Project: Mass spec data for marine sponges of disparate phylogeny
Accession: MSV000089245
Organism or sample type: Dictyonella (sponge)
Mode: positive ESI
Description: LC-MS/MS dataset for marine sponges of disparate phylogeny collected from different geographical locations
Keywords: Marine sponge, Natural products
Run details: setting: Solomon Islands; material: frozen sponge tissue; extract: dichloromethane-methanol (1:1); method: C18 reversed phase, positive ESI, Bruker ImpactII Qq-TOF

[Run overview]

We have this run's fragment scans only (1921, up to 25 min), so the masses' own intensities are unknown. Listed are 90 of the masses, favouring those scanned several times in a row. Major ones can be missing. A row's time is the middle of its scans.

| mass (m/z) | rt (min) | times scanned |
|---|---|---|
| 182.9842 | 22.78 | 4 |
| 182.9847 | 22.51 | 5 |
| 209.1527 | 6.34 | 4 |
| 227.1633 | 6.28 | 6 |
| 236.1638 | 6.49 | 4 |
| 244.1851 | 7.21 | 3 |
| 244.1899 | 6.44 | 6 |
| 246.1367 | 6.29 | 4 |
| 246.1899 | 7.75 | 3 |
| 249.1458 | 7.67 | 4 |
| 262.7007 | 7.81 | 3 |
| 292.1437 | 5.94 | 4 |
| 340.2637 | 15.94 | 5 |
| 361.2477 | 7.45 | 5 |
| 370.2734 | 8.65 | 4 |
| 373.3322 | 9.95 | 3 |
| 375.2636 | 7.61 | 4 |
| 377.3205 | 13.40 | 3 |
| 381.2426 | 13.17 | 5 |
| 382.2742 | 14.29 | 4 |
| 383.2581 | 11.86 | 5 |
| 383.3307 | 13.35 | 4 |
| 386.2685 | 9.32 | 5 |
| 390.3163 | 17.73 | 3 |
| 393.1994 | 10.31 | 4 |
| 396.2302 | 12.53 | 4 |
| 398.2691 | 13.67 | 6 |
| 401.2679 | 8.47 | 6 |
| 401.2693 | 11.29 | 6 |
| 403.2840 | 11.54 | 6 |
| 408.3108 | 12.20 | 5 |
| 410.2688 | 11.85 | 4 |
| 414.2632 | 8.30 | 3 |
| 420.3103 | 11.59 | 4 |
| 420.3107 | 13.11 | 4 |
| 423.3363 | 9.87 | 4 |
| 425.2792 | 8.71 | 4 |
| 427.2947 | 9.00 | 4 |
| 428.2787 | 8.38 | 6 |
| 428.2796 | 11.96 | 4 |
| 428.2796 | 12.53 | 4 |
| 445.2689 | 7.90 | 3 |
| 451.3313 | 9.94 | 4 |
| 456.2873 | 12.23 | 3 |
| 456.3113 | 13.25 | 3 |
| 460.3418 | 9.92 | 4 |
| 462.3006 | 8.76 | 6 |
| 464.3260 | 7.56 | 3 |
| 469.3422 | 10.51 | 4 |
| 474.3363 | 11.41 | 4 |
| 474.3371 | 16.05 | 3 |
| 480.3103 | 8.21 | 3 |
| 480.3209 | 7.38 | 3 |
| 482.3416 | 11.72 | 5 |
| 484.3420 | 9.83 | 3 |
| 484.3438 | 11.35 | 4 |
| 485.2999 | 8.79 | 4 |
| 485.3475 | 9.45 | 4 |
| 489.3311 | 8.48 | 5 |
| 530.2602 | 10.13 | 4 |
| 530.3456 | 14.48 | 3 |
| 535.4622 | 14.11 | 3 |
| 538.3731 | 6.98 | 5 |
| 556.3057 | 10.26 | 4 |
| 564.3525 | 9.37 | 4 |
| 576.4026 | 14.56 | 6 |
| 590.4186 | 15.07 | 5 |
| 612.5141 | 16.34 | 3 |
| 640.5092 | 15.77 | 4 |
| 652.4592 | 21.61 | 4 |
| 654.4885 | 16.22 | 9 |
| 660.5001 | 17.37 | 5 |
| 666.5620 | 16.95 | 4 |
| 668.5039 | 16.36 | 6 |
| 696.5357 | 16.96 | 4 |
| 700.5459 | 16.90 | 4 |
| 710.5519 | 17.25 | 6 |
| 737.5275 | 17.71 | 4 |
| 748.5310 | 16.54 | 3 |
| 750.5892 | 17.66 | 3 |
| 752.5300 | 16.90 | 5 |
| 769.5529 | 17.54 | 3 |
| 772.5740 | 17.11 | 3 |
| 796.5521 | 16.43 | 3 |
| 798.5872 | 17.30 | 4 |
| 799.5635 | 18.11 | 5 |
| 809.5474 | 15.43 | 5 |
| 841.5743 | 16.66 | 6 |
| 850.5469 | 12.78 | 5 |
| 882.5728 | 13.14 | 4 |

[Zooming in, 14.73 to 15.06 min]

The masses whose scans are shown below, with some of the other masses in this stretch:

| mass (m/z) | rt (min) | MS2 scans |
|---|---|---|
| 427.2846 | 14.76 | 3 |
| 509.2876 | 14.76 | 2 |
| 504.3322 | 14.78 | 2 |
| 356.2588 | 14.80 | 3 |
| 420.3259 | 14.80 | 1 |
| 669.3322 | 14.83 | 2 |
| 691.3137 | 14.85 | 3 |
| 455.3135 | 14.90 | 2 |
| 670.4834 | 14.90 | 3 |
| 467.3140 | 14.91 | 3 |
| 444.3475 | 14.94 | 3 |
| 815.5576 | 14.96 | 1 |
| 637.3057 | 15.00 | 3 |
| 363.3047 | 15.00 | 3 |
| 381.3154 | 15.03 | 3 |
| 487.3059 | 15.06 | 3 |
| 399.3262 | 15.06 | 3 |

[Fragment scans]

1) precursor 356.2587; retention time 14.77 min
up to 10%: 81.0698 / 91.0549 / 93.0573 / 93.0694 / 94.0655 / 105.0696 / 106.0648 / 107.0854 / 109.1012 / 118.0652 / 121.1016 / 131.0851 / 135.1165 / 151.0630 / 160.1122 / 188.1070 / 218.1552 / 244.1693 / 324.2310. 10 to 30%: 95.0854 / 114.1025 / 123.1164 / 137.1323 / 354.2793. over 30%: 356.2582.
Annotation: Ion C23H34NO2+, likely [M+H]+ of C23H33NO2; structure open. (p = 0.81).
Peak assignments: 81.0698 C6H9+; 91.0549 C7H7+; 93.0694 C7H9+; 94.0655 C6H8N+; 95.0854 C7H11+; 105.0696 C8H9+; 106.0648 C7H8N+; 107.0854 C8H11+; 109.1012 C8H13+; 118.0652 C8H8N+; 131.0851 C10H11+; 135.1165 C10H15+; 160.1122 C11H14N+; 188.1070 C12H14NO+; 218.1552 C14H20NO+; 244.1693 C16H22NO+; 324.2310 C22H30NO+ (loss of CH4O); 356.2582 C23H34NO2+ precursor

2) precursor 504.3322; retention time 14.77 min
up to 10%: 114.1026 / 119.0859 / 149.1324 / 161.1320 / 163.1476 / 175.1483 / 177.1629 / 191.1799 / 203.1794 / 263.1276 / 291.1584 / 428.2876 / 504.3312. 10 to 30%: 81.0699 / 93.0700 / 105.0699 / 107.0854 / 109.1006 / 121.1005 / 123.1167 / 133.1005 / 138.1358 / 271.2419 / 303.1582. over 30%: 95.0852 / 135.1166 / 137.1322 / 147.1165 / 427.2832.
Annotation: Ion C29H46NO6+, likely [M+NH4]+ of C29H42O6; structure open. (p = 0.85).
Peak assignments: 81.0699 C6H9+; 93.0700 C7H9+; 95.0852 C7H11+; 105.0699 C8H9+; 107.0854 C8H11+; 109.1006 C8H13+; 119.0859 C9H11+; 133.1005 C10H13+; 135.1166 C10H15+; 147.1165 C11H15+; 149.1324 C11H17+; 161.1320 C12H17+; 163.1476 C12H19+; 175.1483 C13H19+; 177.1629 C13H21+; 191.1799 C14H23+; 203.1794 C15H23+; 263.1276 C15H19O4+; 271.2419 C20H31+; 291.1584 C17H23O4+; 303.1582 C18H23O4+; 427.2832 C27H39O4+ (loss of C2H7NO2); 504.3312 C29H46NO6+ precursor

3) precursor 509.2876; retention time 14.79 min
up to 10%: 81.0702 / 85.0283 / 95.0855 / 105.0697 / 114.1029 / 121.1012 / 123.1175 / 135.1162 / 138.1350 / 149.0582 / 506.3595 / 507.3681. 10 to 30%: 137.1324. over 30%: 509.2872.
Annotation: Elutes with scan 2, and together they fit one molecule, C29H42O6, as [M+NH4]+ there and [M+Na]+ here. That would make the ion C29H42NaO6+.
Peak assignments: 81.0702 C6H9+; 85.0283 C4H5O2+; 95.0855 C7H11+; 105.0697 C8H9+; 135.1162 C10H15+; 149.0582 C7H10NaO2+; 509.2872 C29H42NaO6+ precursor

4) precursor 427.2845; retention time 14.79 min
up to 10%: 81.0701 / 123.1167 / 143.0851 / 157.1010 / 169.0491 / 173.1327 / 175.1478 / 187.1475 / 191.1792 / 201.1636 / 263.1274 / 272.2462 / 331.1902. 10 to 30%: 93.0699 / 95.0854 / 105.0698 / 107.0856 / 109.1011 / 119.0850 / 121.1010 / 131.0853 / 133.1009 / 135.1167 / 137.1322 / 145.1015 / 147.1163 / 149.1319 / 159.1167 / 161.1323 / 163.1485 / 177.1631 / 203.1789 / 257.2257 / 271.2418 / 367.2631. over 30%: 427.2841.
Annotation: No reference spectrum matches. Ranked ion formulas (unconfirmed): C27H39O4+, score 0.70. Under C27H39O4+: assigned product ions: 367.2631 C25H35O2+, 331.1902 C20H27O4+, 271.2418 C20H31+, 263.1274 C15H19O4+, 257.2257 C19H29+, 203.1789 C15H23+, 201.1636 C15H21+, 191.1792 C14H23+, 187.1475 C14H19+, 177.1631 C13H21+, 175.1478 C13H19+, 173.1327 C13H17+, 169.0491 C8H9O4+, 163.1485 C12H19+, 161.1323 C12H17+, 159.1167 C12H15+, 157.1010 C12H13+, 149.1319 C11H17+, 147.1163 C11H15+, 145.1015 C11H13+, 143.0851 C11H11+, 135.1167 C10H15+, 133.1009 C10H13+, 131.0853 C10H11+, 119.0850 C9H11+, 109.1011 C8H13+, 107.0856 C8H11+, 105.0698 C8H9+, 95.0854 C7H11+, 93.0699 C7H9+, 81.0701 C6H9+. Precursor loses C2H4O2 to 367.2631.

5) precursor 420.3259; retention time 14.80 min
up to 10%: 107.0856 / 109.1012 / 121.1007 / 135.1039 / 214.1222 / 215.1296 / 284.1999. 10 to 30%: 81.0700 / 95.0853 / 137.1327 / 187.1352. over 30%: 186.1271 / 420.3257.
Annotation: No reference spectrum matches. Ranked ion formulas (unconfirmed): C29H42NO+, score 0.87. If right, neutral C29H41NO, [M+H]+. Under C29H42NO+: fragments: 284.1999 C19H26NO+, 214.1222 C14H16NO+, 186.1271 C13H16N+, 109.1012 C8H13+, 107.0856 C8H11+, 95.0853 C7H11+, 81.0700 C6H9+.

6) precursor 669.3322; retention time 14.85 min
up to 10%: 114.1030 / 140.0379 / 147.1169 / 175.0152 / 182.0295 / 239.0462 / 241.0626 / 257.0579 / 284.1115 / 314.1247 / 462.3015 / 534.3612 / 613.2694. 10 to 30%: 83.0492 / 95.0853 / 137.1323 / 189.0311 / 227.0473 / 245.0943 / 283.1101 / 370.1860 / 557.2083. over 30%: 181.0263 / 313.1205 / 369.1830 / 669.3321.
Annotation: Ion formula probably C34H55O9P2+. (p = 0.57).
Peak assignments: 83.0492 C5H7O+; 95.0853 C7H11+; 147.1169 C11H15+; 175.0152 C6H8O4P+; 181.0263 C5H10O5P+; 189.0311 C7H10O4P+; 241.0626 C11H14O4P+; 369.1830 C19H30O5P+; 557.2083 C26H39O9P2+; 613.2694 C30H47O9P2+ (loss of C4H8); 669.3321 C34H55O9P2+ precursor

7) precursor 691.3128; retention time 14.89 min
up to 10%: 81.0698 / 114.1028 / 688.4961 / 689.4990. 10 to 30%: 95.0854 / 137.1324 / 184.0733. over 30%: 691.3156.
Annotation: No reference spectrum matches. No confident formula. Fragments with one fitting formula: 95.0854 C7H11+, 81.0698 C6H9+.

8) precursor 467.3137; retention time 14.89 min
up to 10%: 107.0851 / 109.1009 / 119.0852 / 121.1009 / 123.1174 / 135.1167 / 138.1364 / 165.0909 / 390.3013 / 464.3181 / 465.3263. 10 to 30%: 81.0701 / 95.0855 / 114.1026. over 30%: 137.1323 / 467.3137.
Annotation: Ion formula probably C28H44NaO4+. Another ion of the same compound would help confirm this. (p = 0.55).
Peak assignments: 81.0701 C6H9+; 95.0855 C7H11+; 107.0851 C8H11+; 109.1009 C8H13+; 119.0852 C9H11+; 135.1167 C10H15+; 165.0909 C10H13O2+; 467.3137 C28H44NaO4+ precursor

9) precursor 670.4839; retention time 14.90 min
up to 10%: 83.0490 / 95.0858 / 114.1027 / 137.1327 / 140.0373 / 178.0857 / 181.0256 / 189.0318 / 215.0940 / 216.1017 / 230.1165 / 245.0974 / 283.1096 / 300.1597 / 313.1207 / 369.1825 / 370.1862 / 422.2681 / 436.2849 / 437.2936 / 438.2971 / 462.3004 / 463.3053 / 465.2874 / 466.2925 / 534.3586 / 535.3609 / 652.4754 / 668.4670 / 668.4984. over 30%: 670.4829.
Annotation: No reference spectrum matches. Ranked ion formulas (unconfirmed): C37H69NO7P+, score 0.62. If right, neutral C37H68NO7P, [M+H]+. Under C37H69NO7P+: fragment formulas: 534.3586 C27H53NO7P+, 462.3004 C23H45NO6P+, 436.2849 C21H43NO6P+, 422.2681 C20H41NO6P+, 369.1825 C19H30O5P+, 300.1597 C18H22NO3+, 245.0974 C18H13O+, 216.1017 C13H14NO2+, 189.0318 C7H10O4P+, 181.0256 C5H10O5P+, 178.0857 C10H12NO2+, 95.0858 C7H11+, 83.0490 C5H7O+. Precursor loses H2O to 652.4754.

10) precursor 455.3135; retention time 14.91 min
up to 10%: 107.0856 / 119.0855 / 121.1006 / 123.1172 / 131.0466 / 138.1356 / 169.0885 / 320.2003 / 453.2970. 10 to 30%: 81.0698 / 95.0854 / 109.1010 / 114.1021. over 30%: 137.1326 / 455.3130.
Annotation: Ion formula probably C27H44NaO4+. (p = 0.64).
Peak assignments: 81.0698 C6H9+; 95.0854 C7H11+; 107.0856 C8H11+; 109.1010 C8H13+; 119.0855 C9H11+; 131.0466 C7H8NaO+; 455.3130 C27H44NaO4+ precursor

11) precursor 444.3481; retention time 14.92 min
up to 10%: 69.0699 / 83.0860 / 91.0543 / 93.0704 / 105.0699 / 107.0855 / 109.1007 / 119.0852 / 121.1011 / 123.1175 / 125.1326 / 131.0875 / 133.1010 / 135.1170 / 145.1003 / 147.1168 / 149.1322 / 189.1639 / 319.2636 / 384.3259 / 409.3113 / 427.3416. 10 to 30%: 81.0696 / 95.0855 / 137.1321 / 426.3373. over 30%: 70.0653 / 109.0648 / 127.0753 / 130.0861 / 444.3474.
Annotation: Ion formula C28H46NO3+; adduct and structure open. (p = 0.97).
Peak assignments: 69.0699 C5H9+; 70.0653 C4H8N+; 81.0696 C6H9+; 83.0860 C6H11+; 91.0543 C7H7+; 93.0704 C7H9+; 95.0855 C7H11+; 105.0699 C8H9+; 107.0855 C8H11+; 109.0648 C7H9O+; 109.1007 C8H13+; 119.0852 C9H11+; 125.1326 C9H17+; 127.0753 C7H11O2+; 130.0861 C6H12NO2+; 133.1010 C10H13+; 135.1170 C10H15+; 145.1003 C11H13+; 147.1168 C11H15+; 149.1322 C11H17+; 189.1639 C14H21+; 319.2636 C21H35O2+; 384.3259 C26H42NO+ (loss of C2H4O2); 409.3113 C28H41O2+ (loss of H2O + NH3); 426.3373 C28H44NO2+ (loss of H2O); 444.3474 C28H46NO3+ precursor

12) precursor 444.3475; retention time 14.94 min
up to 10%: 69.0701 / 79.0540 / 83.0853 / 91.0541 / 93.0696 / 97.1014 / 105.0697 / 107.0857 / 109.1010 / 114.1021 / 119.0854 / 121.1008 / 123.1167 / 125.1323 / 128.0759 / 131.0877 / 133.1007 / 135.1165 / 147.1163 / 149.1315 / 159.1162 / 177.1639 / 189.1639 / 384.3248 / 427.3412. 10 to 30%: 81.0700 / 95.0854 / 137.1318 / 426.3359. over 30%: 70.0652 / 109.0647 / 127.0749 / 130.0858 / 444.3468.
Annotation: Ion formula C28H46NO3+; adduct and structure open. (p = 0.97).
Peak assignments: 70.0652 C4H8N+; 81.0700 C6H9+; 83.0853 C6H11+; 95.0854 C7H11+; 105.0697 C8H9+; 107.0857 C8H11+; 109.0647 C7H9O+; 109.1010 C8H13+; 119.0854 C9H11+; 125.1323 C9H17+; 127.0749 C7H11O2+; 130.0858 C6H12NO2+; 133.1007 C10H13+; 135.1165 C10H15+; 147.1163 C11H15+; 384.3248 C26H42NO+ (loss of C2H4O2); 426.3359 C28H44NO2+ (loss of H2O); 444.3468 C28H46NO3+ precursor

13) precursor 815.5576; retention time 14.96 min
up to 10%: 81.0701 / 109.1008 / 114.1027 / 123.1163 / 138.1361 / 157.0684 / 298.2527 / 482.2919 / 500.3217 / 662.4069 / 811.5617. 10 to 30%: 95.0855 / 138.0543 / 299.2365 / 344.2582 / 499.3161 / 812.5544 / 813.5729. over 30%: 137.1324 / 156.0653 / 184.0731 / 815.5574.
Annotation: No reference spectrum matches. No confident formula. Fragments with one fitting formula: 109.1008 C8H13+, 95.0855 C7H11+, 81.0701 C6H9+.

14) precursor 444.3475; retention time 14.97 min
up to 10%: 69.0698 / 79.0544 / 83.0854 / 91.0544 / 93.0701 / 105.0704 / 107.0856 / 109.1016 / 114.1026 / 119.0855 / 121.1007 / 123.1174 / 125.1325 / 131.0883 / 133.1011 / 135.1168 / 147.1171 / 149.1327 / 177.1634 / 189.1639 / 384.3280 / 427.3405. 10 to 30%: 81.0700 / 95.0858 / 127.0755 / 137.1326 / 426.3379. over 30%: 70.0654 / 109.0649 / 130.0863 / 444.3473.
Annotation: Ion formula C28H46NO3+; adduct and structure open. (p = 0.97).
Peak assignments: 69.0698 C5H9+; 70.0654 C4H8N+; 81.0700 C6H9+; 83.0854 C6H11+; 91.0544 C7H7+; 93.0701 C7H9+; 95.0858 C7H11+; 105.0704 C8H9+; 107.0856 C8H11+; 109.0649 C7H9O+; 109.1016 C8H13+; 119.0855 C9H11+; 125.1325 C9H17+; 127.0755 C7H11O2+; 130.0863 C6H12NO2+; 133.1011 C10H13+; 135.1168 C10H15+; 149.1327 C11H17+; 426.3379 C28H44NO2+ (loss of H2O); 444.3473 C28H46NO3+ precursor

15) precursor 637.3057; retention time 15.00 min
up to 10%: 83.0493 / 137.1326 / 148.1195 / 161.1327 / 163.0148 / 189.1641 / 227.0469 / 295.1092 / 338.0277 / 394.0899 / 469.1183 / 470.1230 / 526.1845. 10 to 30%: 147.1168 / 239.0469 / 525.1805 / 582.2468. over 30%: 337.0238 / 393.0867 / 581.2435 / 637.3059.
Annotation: Ion formula probably C33H51O8P2+. (p = 0.58).
Possible structures for C33H50O8P2 [M+H]+ (probability): CC(C)(C)c1ccc(OP2(=O)OCC3(CO2)COP(=O)(Oc2ccc(C(C)(C)C)cc2C(C)(C)C)OC3)c(C(C)(C)C)c1: 0.47; not listed: 0.53
Peak assignments: 83.0493 C5H7O+; 147.1168 C11H15+; 163.0148 C5H8O4P+; 227.0469 C10H12O4P+; 239.0469 C11H12O4P+; 393.0867 C15H23O8P2+; 469.1183 C21H27O8P2+; 525.1805 C25H35O8P2+; 581.2435 C29H43O8P2+ (loss of C4H8); 637.3059 C33H51O8P2+ precursor

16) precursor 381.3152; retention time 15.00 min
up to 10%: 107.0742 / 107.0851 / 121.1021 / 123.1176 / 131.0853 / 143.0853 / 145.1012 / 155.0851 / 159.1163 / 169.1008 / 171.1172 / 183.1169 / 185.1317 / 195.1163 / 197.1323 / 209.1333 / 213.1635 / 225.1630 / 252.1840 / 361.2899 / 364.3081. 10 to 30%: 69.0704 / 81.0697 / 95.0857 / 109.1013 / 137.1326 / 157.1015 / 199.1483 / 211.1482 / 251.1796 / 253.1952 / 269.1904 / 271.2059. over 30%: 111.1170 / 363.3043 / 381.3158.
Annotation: Ion formula C27H41O+; adduct and structure open. (p = 1.00). Class: Steroids and steroid derivatives.
Peak assignments: 69.0704 C5H9+; 81.0697 C6H9+; 95.0857 C7H11+; 107.0851 C8H11+; 109.1013 C8H13+; 111.1170 C8H15+; 131.0853 C10H11+; 143.0853 C11H11+; 145.1012 C11H13+; 155.0851 C12H11+; 157.1015 C12H13+; 159.1163 C12H15+; 169.1008 C13H13+; 171.1172 C13H15+; 183.1169 C14H15+; 185.1317 C14H17+; 195.1163 C15H15+; 197.1323 C15H17+; 199.1483 C15H19+; 209.1333 C16H17+; 211.1482 C16H19+; 213.1635 C16H21+; 225.1630 C17H21+; 251.1796 C19H23+; 253.1952 C19H25+; 269.1904 C19H25O+; 271.2059 C19H27O+; 363.3043 C27H39+ (loss of H2O); 381.3158 C27H41O+ precursor

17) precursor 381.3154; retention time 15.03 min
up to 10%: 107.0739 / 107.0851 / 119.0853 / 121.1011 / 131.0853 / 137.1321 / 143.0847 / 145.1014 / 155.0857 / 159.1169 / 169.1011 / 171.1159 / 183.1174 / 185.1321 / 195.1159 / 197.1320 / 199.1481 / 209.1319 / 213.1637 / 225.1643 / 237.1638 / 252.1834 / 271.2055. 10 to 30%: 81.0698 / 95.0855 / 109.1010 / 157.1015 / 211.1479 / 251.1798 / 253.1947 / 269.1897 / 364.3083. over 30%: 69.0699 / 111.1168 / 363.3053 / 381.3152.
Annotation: Ion formula C27H41O+; adduct and structure open. (p = 1.00).
Peak assignments: 69.0699 C5H9+; 81.0698 C6H9+; 95.0855 C7H11+; 107.0851 C8H11+; 109.1010 C8H13+; 111.1168 C8H15+; 119.0853 C9H11+; 131.0853 C10H11+; 143.0847 C11H11+; 145.1014 C11H13+; 155.0857 C12H11+; 157.1015 C12H13+; 159.1169 C12H15+; 169.1011 C13H13+; 171.1159 C13H15+; 183.1174 C14H15+; 185.1321 C14H17+; 195.1159 C15H15+; 197.1320 C15H17+; 199.1481 C15H19+; 209.1319 C16H17+; 211.1479 C16H19+; 213.1637 C16H21+; 225.1643 C17H21+; 237.1638 C18H21+; 251.1798 C19H23+; 253.1947 C19H25+; 269.1897 C19H25O+; 271.2055 C19H27O+; 363.3053 C27H39+ (loss of H2O); 381.3152 C27H41O+ precursor

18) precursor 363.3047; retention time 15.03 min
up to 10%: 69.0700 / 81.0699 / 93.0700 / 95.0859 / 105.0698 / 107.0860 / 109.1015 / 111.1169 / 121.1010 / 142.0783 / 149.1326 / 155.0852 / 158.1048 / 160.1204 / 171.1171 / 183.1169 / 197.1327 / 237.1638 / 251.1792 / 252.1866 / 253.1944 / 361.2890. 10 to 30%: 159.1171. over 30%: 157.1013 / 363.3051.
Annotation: Ion formula probably C27H39+. (p = 0.83).
Possible structures for C27H42O2 [M+H-2H2O]+ (probability): CC(C)=CCCC(C)C1CCC2C3=CC=C4CC(O)CC(O)C4(C)C3CCC21C: 0.18; CC(C)=CCCC(C)C1CCC2C(C=CC3=C(C)C(O)CC(O)C3)=CCCC21C: 0.07; CC(C)CC=CC(C)C1CCC2C3=CC=C4C(O)C(O)CCC4(C)C3CCC21C (in silico): 0.03; not listed: 0.72
Peak assignments: 69.0700 C5H9+; 81.0699 C6H9+; 93.0700 C7H9+; 95.0859 C7H11+; 105.0698 C8H9+; 107.0860 C8H11+; 109.1015 C8H13+; 111.1169 C8H15+; 149.1326 C11H17+; 155.0852 C12H11+; 157.1013 C12H13+; 159.1171 C12H15+; 171.1171 C13H15+; 183.1169 C14H15+; 197.1327 C15H17+; 237.1638 C18H21+; 251.1792 C19H23+; 253.1944 C19H25+; 363.3051 C27H39+ precursor

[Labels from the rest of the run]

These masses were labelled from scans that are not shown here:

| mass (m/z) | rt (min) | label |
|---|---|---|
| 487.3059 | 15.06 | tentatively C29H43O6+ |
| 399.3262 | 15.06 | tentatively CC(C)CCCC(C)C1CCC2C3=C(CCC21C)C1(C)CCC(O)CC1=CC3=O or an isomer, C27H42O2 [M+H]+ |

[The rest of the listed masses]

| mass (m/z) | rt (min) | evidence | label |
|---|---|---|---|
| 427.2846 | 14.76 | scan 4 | unknown |
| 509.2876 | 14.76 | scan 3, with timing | probably [M+Na]+ of the molecule that gives 504.3322 (C29H42O6) |
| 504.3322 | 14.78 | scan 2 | probably C29H42O6 [M+NH4]+ |
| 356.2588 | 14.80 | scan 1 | probably C23H33NO2 [M+H]+ |
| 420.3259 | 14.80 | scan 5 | unknown |
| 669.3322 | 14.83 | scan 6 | tentatively C34H55O9P2+ |
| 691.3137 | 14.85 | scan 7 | unknown |
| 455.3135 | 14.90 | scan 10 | tentatively C27H44NaO4+ |
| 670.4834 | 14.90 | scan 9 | unknown |
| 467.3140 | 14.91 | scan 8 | tentatively C28H44NaO4+ |
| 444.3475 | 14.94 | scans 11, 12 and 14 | C28H46NO3+ |
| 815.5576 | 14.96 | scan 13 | unknown |
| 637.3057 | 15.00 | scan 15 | tentatively C33H51O8P2+ |
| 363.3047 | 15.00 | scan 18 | tentatively C27H39+ |
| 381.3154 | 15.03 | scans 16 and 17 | C27H41O+ |

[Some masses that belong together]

- At 14.78 min, 2 masses probably come from one molecule, C29H42O6: 504.3322 [M+NH4]+ and 509.2876 [M+Na]+.